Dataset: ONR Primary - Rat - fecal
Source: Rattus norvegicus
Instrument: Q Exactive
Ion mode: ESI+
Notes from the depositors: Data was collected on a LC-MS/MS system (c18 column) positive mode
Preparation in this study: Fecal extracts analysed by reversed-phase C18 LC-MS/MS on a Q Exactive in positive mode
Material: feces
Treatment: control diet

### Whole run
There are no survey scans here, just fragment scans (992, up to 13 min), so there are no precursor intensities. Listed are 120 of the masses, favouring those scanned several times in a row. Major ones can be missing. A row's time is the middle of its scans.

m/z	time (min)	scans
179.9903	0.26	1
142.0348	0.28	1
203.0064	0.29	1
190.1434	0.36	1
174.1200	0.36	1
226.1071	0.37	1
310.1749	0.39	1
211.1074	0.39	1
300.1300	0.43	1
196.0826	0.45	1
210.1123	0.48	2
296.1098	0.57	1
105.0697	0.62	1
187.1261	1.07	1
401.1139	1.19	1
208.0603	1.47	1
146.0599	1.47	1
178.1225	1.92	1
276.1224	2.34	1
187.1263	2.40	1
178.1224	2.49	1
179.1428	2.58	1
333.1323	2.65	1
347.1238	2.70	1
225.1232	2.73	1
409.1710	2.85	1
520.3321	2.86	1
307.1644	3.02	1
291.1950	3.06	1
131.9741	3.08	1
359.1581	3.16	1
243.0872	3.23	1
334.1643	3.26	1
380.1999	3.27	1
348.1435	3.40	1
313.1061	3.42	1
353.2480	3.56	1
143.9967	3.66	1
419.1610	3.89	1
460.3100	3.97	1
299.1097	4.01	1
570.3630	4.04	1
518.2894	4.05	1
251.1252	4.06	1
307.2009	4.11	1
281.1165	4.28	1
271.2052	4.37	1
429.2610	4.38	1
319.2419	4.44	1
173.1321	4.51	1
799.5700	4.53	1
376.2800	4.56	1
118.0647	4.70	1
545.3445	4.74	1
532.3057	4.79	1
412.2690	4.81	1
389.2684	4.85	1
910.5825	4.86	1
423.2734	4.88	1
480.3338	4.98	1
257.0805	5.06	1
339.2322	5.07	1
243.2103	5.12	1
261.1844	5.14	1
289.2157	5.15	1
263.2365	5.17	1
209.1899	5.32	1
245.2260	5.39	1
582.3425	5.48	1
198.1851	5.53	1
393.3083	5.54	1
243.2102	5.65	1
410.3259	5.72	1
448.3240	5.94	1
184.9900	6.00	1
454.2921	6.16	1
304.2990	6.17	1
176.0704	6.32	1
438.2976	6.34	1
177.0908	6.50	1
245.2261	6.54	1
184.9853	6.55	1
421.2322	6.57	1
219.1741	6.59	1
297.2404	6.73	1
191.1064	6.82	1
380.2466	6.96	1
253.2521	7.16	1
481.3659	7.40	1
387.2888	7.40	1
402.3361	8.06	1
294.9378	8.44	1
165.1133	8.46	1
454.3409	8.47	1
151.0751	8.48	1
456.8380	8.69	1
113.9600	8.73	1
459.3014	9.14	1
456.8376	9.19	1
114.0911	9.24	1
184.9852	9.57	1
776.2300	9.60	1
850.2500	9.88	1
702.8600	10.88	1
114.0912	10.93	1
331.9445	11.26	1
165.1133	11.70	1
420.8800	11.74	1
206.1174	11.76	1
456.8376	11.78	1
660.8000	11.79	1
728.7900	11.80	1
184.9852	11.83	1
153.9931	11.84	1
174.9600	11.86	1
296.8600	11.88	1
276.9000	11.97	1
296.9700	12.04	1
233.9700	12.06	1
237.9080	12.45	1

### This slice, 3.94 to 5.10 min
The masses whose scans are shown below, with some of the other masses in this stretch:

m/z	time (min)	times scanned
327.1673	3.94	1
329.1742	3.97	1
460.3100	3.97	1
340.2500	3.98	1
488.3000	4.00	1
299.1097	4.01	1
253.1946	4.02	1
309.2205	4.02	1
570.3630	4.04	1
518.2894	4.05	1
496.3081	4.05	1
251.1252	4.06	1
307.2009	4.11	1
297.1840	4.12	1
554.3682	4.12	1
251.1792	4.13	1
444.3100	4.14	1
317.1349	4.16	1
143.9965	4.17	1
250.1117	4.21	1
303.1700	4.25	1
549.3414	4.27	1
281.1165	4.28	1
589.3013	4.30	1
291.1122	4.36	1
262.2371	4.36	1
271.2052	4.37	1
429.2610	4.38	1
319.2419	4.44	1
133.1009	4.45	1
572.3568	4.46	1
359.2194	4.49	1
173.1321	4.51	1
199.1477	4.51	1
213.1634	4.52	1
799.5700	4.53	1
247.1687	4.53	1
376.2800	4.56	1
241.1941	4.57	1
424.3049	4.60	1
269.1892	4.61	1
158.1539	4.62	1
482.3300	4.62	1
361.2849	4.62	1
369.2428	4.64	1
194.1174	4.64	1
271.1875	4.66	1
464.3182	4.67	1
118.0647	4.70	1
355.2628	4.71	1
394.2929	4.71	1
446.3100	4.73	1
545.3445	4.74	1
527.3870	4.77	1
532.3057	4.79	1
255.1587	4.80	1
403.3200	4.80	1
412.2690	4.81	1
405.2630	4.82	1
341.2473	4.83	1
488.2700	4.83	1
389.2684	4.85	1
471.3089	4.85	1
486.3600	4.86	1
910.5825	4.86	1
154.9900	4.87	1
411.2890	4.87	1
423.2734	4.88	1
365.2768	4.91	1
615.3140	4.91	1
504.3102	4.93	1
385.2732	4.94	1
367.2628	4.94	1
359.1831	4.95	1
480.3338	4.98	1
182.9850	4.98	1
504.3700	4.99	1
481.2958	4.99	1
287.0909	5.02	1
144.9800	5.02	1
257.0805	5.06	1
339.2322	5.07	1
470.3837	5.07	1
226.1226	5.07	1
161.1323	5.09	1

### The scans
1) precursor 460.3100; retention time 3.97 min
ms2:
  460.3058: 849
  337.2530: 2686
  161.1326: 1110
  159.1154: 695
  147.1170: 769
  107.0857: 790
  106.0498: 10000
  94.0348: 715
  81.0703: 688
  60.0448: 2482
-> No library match. No confident formula. Low-mass fragments fit 161.1326 C12H17+, 147.1170 C11H15+, 107.0857 C8H11+, 106.0498 C3H8NO3+, 81.0703 C6H9+, 60.0448 C2H6NO+.

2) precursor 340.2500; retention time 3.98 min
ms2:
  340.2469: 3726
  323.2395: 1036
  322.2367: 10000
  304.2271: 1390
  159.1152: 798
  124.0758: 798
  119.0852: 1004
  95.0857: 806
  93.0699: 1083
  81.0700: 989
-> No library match. No confident formula. Low-mass fragments fit 124.0758 C7H10NO+, 119.0852 C9H11+, 95.0857 C7H11+, 93.0699 C7H9+, 81.0700 C6H9+.

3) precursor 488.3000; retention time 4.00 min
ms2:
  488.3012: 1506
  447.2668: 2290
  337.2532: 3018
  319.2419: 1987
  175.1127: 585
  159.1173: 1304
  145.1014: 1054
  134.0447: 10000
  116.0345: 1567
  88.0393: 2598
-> The ion is C28H42NO6+. (p = 1.00).
Fragment ions:
- 88.0393: C3H6NO2+
- 116.0345: C4H6NO3+
- 134.0447: C4H8NO4+
- 145.1014: C11H13+
- 159.1173: C12H15+
- 175.1127: C12H15O+
- 319.2419: C24H31+
- 337.2532: C24H33O+
- 488.3012: C28H42NO6+ (precursor)

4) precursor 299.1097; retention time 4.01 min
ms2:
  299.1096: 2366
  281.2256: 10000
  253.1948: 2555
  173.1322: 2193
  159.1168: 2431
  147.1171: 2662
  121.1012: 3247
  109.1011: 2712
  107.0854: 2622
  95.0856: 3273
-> The ion is C12H20NaO7+. (p = 0.93).
Fragment ions:
- 95.0856: C7H11+
- 107.0854: C8H11+
- 109.1011: C8H13+
- 121.1012: C9H13+
- 147.1171: C11H15+
- 299.1096: C12H20NaO7+ (precursor)

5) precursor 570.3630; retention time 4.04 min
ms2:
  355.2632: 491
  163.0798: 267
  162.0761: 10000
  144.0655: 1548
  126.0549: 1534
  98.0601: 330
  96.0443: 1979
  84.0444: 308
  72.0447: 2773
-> Ion C30H52NO9+, likely [M+H]+ of C30H51NO9; structure open. (p = 0.96).
Fragment ions:
- 72.0447: C3H6NO+
- 96.0443: C5H6NO+
- 126.0549: C6H8NO2+
- 144.0655: C6H10NO3+
- 162.0761: C6H12NO4+

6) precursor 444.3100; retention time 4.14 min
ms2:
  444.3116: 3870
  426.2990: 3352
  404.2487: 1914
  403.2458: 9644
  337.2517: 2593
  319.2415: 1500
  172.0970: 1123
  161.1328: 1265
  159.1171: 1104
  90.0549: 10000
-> The ion is C27H42NO4+. (p = 1.00).
Fragment ions:
- 90.0549: C3H8NO2+
- 159.1171: C12H15+
- 161.1328: C12H17+
- 172.0970: C8H14NO3+
- 319.2415: C24H31+
- 337.2517: C24H33O+
- 426.2990: C27H40NO3+ (H2O lost)
- 444.3116: C27H42NO4+ (precursor)

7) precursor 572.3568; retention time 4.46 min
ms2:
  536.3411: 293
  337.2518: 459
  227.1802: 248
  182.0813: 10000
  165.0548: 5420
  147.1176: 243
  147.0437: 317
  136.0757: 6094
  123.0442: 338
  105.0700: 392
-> Ion C33H50NO7+, likely [M+H]+ of C33H49NO7; structure open. (p = 0.98).
Fragment ions:
- 136.0757: C8H10NO+
- 165.0548: C9H9O3+
- 182.0813: C9H12NO3+
- 337.2518: C24H33O+

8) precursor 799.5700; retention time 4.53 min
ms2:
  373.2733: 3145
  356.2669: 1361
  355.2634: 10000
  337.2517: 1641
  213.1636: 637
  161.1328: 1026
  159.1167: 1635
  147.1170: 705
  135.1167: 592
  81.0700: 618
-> The ion is C48H79O9+. Another ion of the same compound would help confirm this. (p = 0.93).
Fragment ions:
- 81.0700: C6H9+
- 135.1167: C10H15+
- 147.1170: C11H15+
- 159.1167: C12H15+
- 161.1328: C12H17+
- 213.1636: C16H21+
- 337.2517: C24H33O+
- 355.2634: C24H35O2+
- 373.2733: C24H37O3+

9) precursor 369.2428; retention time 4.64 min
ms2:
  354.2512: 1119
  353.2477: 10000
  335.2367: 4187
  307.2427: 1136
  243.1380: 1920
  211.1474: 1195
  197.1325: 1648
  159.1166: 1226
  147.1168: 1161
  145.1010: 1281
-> Ion formula probably C24H33O3+. This scan alone may not settle the call.

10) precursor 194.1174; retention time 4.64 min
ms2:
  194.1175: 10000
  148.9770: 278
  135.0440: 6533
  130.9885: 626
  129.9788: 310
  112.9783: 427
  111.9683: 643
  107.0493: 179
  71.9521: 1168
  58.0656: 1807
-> Ion C11H16NO2+, likely [M]+ of C11H16NO2; structure open. (p = 0.80).
Fragment ions:
- 58.0656: C3H8N+
- 135.0440: C8H7O2+ (C3H9N lost)
- 194.1175: C11H16NO2+ (precursor)
Structure candidates for C11H16NO2 [M]+, most likely first:
- 0.48 (4-carboxyphenyl)methyl-trimethylazanium, C[N+](C)(C)Cc1ccc(C(=O)O)cc1
- 0.03 (3-carboxyphenyl)methyl-trimethylazanium, C[N+](C)(C)Cc1cccc(C(=O)O)c1
- 0.49 not listed

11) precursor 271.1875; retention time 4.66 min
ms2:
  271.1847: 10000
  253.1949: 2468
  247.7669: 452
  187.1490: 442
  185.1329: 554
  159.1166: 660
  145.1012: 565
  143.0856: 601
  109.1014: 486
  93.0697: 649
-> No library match. No confident formula.

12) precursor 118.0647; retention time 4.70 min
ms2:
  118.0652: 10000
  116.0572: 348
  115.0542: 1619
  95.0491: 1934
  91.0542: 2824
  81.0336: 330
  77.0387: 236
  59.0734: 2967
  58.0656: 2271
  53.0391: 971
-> The ion is C8H8N+.

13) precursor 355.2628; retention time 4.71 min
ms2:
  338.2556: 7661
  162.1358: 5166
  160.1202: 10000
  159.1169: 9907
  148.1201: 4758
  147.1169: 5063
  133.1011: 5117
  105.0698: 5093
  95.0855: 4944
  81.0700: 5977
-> Ion formula probably C24H35O2+. (p = 0.58).
Fragment ions:
- 81.0700: C6H9+
- 95.0855: C7H11+
- 105.0698: C8H9+
- 133.1011: C10H13+
- 147.1169: C11H15+
- 159.1169: C12H15+

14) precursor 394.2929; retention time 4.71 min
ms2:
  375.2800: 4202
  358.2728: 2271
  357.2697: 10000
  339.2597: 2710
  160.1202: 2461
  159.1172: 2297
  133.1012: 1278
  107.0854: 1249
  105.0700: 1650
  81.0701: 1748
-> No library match. No confident formula. Low-mass fragments fit 159.1172 C12H15+, 133.1012 C10H13+, 107.0854 C8H11+, 105.0700 C8H9+, 81.0701 C6H9+.

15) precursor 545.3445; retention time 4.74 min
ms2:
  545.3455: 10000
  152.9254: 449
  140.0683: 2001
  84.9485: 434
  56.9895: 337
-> Ion formula probably C30H50NaO7+. This scan alone may not settle the call.

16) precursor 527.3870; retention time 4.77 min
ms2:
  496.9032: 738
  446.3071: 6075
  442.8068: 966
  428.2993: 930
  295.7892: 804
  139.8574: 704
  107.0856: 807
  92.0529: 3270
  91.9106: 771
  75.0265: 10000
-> Ion formula probably C29H55N2O4S+. (p = 0.75). Class: Steroids and steroid derivatives. This scan alone may not settle the call.
Fragment ions:
- 75.0265: C3H7S+
- 92.0529: C3H10NS+
- 107.0856: C8H11+
- 428.2993: C27H42NOS+
- 446.3071: C27H44NO2S+

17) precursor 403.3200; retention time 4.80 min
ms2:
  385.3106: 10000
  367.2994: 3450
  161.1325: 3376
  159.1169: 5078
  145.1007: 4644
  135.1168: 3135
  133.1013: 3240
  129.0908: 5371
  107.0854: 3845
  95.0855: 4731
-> The ion is C26H43O3+. (p = 1.00). Class: Steroids and steroid derivatives.
Fragment ions:
- 95.0855: C7H11+
- 107.0854: C8H11+
- 129.0908: C7H13O2+
- 133.1013: C10H13+
- 135.1168: C10H15+
- 145.1007: C11H13+
- 159.1169: C12H15+
- 161.1325: C12H17+
- 367.2994: C26H39O+ (2 H2O lost)
- 385.3106: C26H41O2+ (H2O lost)

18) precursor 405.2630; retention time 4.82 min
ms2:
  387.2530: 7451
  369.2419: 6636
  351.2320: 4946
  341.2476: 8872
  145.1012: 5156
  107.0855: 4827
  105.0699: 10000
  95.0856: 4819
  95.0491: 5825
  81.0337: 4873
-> Level 3: related to the [M+H-H2O]+ ion of cholic acid, CC(CCC(=O)O)C1CCC2C3C(O)CC4CC(O)CCC4(C)C3CC(O)C12C, with +O -H2 (+13.9793 Da). That gives C24H37O5+. The formula is firmer than the structure.
Fragment ions:
- 81.0337: C5H5O+
- 95.0491: C6H7O+
- 95.0856: C7H11+
- 105.0699: C8H9+
- 107.0855: C8H11+
- 145.1012: C11H13+
- 351.2320: C24H31O2+ (3 H2O lost)
- 369.2419: C24H33O3+ (2 H2O lost)
- 387.2530: C24H35O4+ (H2O lost)

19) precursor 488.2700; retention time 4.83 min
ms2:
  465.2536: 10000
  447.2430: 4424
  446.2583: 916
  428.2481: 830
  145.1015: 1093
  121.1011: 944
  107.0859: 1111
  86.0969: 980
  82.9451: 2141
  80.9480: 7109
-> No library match. No confident formula. Low-mass fragments fit 145.1015 C11H13+, 121.1011 C9H13+, 107.0859 C8H11+, 86.0969 C5H12N+.

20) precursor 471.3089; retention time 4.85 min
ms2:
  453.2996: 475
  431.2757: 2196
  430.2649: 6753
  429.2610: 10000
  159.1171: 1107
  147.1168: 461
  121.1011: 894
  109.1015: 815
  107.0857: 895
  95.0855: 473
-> The ion is C29H43O5+.

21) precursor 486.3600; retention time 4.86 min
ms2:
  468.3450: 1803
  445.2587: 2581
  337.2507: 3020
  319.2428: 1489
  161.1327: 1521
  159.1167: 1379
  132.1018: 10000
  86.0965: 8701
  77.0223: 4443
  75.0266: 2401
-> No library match. No confident formula. Low-mass fragments fit 161.1327 C12H17+, 159.1167 C12H15+, 132.1018 C6H14NO2+, 86.0965 C5H12N+.

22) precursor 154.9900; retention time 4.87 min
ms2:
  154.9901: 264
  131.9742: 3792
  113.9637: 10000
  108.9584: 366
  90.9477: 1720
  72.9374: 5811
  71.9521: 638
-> Likely inorganic or metal-containing ion. (p = 0.80)

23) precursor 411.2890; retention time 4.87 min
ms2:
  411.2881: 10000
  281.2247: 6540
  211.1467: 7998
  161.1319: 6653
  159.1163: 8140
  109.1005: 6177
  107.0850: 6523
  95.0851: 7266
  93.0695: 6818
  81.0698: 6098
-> Ion C27H39O3+, likely [M+H-2H2O]+ of C27H42O5; structure open. (p = 0.72). Class: Steroids and steroid derivatives.
Fragment ions:
- 81.0698: C6H9+
- 93.0695: C7H9+
- 95.0851: C7H11+
- 107.0850: C8H11+
- 109.1005: C8H13+
- 159.1163: C12H15+
- 161.1319: C12H17+
- 411.2881: C27H39O3+ (precursor)

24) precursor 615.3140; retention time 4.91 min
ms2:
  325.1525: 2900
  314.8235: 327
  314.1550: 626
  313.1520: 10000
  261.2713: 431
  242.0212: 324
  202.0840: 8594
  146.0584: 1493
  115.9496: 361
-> Likely Urobilinogen, CCC1=C(C)C(Cc2[nH]c(Cc3[nH]c(CC4NC(=O)C(C)=C4CC)c(C)c3CCC(=O)O)c(CCC(=O)O)c2C)NC1=O (C33H44N4O6, [M+Na]+). (p = 0.73). Class: Tetrapyrroles and derivatives.
Fragment ions:
- 146.0584: C7H9NNaO+
- 202.0840: C10H13NNaO2+
- 313.1520: C16H22N2NaO3+
- 325.1525: C17H22N2NaO3+
Structure candidates for C33H44N4O6 [M+Na]+, most likely first:
- 0.73 Urobilinogen, CCC1=C(C)C(Cc2[nH]c(Cc3[nH]c(CC4NC(=O)C(C)=C4CC)c(C)c3CCC(=O)O)c(CCC(=O)O)c2C)NC1=O
- 0.08 CCC1=C(C)C(Cc2[nH]c(Cc3[nH]c(CC4NC(=O)C(CC)=C4C)c(C)c3CCC(=O)O)c(CCC(=O)O)c2C)NC1=O
- 0.19 not listed

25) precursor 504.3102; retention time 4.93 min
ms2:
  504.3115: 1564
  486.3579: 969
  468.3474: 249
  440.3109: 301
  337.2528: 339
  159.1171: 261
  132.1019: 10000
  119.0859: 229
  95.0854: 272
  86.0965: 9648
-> Ion C27H47NNaO4S+, likely [M+Na]+ of C27H47NO4S; structure open. Another ion of the same compound would help confirm this. (p = 0.79).
Fragment ions:
- 86.0965: C5H12N+
- 132.1019: C6H14NO2+
- 504.3115: C27H47NNaO4S+ (precursor)

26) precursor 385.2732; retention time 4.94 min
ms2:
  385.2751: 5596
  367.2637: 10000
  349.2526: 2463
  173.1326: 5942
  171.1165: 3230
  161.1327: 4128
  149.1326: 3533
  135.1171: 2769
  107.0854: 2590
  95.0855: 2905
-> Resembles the [M+H-2H2O]+ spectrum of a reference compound (CC(CCC(=O)O)C1CCC2C3C(O)C(C)C4CC(O)CCC4(C)C3CC(O)C12C, m/z 387.2894); the precursor differs by -H2. That gives C25H37O3+. The formula is firmer than the structure.
Fragment ions:
- 95.0855: C7H11+
- 107.0854: C8H11+
- 135.1171: C10H15+
- 149.1326: C11H17+
- 161.1327: C12H17+
- 171.1165: C13H15+
- 173.1326: C13H17+
- 349.2526: C25H33O+ (2 H2O lost)
- 367.2637: C25H35O2+ (H2O lost)
- 385.2751: C25H37O3+ (precursor)

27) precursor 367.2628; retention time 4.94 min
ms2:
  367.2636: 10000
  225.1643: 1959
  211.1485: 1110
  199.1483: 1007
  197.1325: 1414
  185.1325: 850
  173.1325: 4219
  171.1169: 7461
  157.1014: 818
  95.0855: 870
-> The ion is C25H35O2+. (p = 0.99).
Fragment ions:
- 95.0855: C7H11+
- 157.1014: C12H13+
- 171.1169: C13H15+
- 173.1325: C13H17+
- 185.1325: C14H17+
- 197.1325: C15H17+
- 199.1483: C15H19+
- 211.1485: C16H19+
- 225.1643: C17H21+
- 367.2636: C25H35O2+ (precursor)

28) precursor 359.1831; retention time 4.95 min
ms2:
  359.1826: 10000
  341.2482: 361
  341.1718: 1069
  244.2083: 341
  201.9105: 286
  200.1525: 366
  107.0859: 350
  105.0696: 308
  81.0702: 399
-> Ion formula probably C19H28NaO5+. This scan alone may not settle the call. (p = 0.82).
Fragment ions:
- 81.0702: C6H9+
- 105.0696: C8H9+
- 107.0859: C8H11+
- 341.1718: C19H26NaO4+ (H2O lost)
- 359.1826: C19H28NaO5+ (precursor)

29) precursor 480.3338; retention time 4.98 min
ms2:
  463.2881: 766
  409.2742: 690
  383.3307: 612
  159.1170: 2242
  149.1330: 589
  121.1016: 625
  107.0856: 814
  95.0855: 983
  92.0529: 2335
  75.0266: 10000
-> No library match. Ranked ion formulas (unconfirmed): C24H50NO6S+ 0.13. Low-mass fragments fit 159.1170 C12H15+, 149.1330 C11H17+, 121.1016 C9H13+, 107.0856 C8H11+, 95.0855 C7H11+.

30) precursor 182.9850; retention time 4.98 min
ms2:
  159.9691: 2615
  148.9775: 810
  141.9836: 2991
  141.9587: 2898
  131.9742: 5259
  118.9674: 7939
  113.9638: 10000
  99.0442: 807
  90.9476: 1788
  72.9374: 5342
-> Likely inorganic or metal-containing ion. (p = 0.80)

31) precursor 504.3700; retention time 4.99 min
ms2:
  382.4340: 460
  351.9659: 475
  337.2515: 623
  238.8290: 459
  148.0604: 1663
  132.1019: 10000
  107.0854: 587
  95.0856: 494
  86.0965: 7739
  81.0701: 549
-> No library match. Ranked ion formulas (unconfirmed): C27H54NO5S+ 0.30. Low-mass fragments fit 148.0604 C5H10NO4+, 132.1019 C6H14NO2+, 107.0854 C8H11+, 86.0965 C5H12N+, 81.0701 C6H9+.

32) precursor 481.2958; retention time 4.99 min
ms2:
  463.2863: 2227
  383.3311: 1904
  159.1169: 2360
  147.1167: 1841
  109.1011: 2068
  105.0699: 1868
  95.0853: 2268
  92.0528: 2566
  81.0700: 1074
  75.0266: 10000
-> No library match. Ranked ion formulas (unconfirmed): C27H45O5S+ 0.56. If C27H45O5S+: fragments: 463.2863 C27H43O4S+, 383.3311 C27H43O+, 159.1169 C12H15+, 147.1167 C11H15+, 109.1011 C8H13+, 105.0699 C8H9+, 95.0853 C7H11+, 81.0700 C6H9+, 75.0266 C3H7S+. Precursor loses H2O to 463.2863.

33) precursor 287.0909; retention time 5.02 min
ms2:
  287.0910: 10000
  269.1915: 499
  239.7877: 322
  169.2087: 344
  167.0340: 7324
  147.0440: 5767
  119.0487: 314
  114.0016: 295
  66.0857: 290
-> Likely Sakuranetin, COc1cc(O)c2c(c1)OC(c1ccc(O)cc1)CC2=O (C16H14O5, [M+H]+). (p = 0.73).
Fragment ions:
- 119.0487: C8H7O+
- 147.0440: C9H7O2+
- 167.0340: C8H7O4+
- 287.0910: C16H15O5+ (precursor)
Structure candidates for C16H14O5 [M+H]+, most likely first:
- 0.73 Sakuranetin, COc1cc(O)c2c(c1)OC(c1ccc(O)cc1)CC2=O
- 0.27 not listed

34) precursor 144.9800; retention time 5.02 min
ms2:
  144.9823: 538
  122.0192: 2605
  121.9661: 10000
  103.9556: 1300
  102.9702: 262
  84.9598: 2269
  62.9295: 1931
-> Likely inorganic or metal-containing ion. (p = 0.80)

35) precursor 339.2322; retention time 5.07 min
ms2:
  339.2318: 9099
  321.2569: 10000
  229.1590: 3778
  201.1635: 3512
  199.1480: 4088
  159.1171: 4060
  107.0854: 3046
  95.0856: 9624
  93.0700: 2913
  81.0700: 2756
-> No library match. No confident formula. Low-mass fragments fit 159.1171 C12H15+, 107.0854 C8H11+, 95.0856 C7H11+, 93.0700 C7H9+, 81.0700 C6H9+.

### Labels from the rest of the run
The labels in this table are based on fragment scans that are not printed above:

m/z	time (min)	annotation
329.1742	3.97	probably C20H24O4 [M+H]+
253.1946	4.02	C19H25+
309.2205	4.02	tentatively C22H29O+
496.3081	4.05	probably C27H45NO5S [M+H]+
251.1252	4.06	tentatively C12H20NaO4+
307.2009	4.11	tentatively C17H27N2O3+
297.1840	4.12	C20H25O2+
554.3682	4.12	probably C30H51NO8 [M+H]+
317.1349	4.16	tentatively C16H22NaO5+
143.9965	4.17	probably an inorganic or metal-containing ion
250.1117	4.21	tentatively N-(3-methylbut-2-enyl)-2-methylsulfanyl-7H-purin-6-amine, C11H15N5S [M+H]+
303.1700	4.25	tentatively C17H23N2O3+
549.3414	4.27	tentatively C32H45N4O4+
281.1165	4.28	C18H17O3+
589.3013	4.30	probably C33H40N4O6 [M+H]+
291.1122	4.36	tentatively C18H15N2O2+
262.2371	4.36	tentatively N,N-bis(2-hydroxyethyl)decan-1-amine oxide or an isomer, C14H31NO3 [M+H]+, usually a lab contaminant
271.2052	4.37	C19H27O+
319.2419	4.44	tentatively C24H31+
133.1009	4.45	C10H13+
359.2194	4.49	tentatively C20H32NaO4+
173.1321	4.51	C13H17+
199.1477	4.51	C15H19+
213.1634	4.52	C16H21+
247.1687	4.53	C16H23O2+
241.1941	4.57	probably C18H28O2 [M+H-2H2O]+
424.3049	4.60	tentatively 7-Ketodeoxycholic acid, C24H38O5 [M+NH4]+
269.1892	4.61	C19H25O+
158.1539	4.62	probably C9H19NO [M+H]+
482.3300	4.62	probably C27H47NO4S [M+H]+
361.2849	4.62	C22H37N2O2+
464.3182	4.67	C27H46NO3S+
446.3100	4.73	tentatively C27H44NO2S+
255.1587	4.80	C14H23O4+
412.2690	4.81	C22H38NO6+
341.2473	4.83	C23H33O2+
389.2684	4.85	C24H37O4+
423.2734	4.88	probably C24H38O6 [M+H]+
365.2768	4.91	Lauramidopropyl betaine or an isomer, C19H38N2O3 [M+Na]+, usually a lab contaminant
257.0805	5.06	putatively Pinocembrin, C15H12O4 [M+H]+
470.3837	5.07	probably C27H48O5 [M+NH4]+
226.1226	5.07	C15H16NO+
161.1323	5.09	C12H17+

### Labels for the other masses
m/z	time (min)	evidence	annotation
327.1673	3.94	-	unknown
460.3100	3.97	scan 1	unknown
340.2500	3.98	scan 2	unknown
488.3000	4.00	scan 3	C28H42NO6+
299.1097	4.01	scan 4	C12H20NaO7+
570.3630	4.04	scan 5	probably C30H51NO9 [M+H]+
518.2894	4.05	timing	probably [M+Na]+ of the molecule that gives 496.3081 (C27H45NO5S)
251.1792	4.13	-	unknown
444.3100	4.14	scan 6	C27H42NO4+
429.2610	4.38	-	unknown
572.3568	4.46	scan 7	probably C33H49NO7 [M+H]+
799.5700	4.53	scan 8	probably C48H79O9+
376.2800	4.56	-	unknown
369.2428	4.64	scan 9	tentatively C24H33O3+
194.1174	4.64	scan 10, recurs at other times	probably C11H16NO2 [M]+ (perhaps background, or a peak's tail)
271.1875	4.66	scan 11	unknown
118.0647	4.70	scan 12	probably C8H8N+
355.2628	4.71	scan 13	tentatively C24H35O2+
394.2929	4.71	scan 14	unknown
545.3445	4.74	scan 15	tentatively C30H50NaO7+
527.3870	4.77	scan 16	tentatively C29H55N2O4S+
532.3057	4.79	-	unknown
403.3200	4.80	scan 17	C26H43O3+
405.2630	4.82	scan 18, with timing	probably [M+H-H2O]+ of the molecule that gives 423.2734 (C24H38O6)
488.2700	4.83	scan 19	unknown
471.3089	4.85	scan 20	probably C29H43O5+
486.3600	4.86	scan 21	unknown
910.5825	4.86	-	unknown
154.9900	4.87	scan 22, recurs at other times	probably an inorganic or metal-containing ion (perhaps background, or a peak's tail)
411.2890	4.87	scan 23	probably C27H42O5 [M+H-2H2O]+
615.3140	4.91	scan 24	likely Urobilinogen, C33H44N4O6 [M+Na]+
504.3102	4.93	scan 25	probably C27H47NO4S [M+Na]+
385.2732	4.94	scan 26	C25H37O3+
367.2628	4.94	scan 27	C25H35O2+
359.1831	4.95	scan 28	tentatively C19H28NaO5+
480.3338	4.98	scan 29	unknown
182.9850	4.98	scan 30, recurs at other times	probably an inorganic or metal-containing ion (perhaps background, or a peak's tail)
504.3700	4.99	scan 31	unknown
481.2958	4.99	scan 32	unknown
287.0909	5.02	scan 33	likely Sakuranetin, C16H14O5 [M+H]+
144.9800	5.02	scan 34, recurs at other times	probably an inorganic or metal-containing ion (perhaps background, or a peak's tail)
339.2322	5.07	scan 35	unknown

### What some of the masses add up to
- At 4.05 min, 2 masses probably come from one molecule, C27H45NO5S: 496.3081 [M+H]+ and 518.2894 [M+Na]+.
- At 4.88 min, 2 masses probably come from one molecule, C24H38O6: 423.2734 [M+H]+ and 405.2630 [M+H-H2O]+.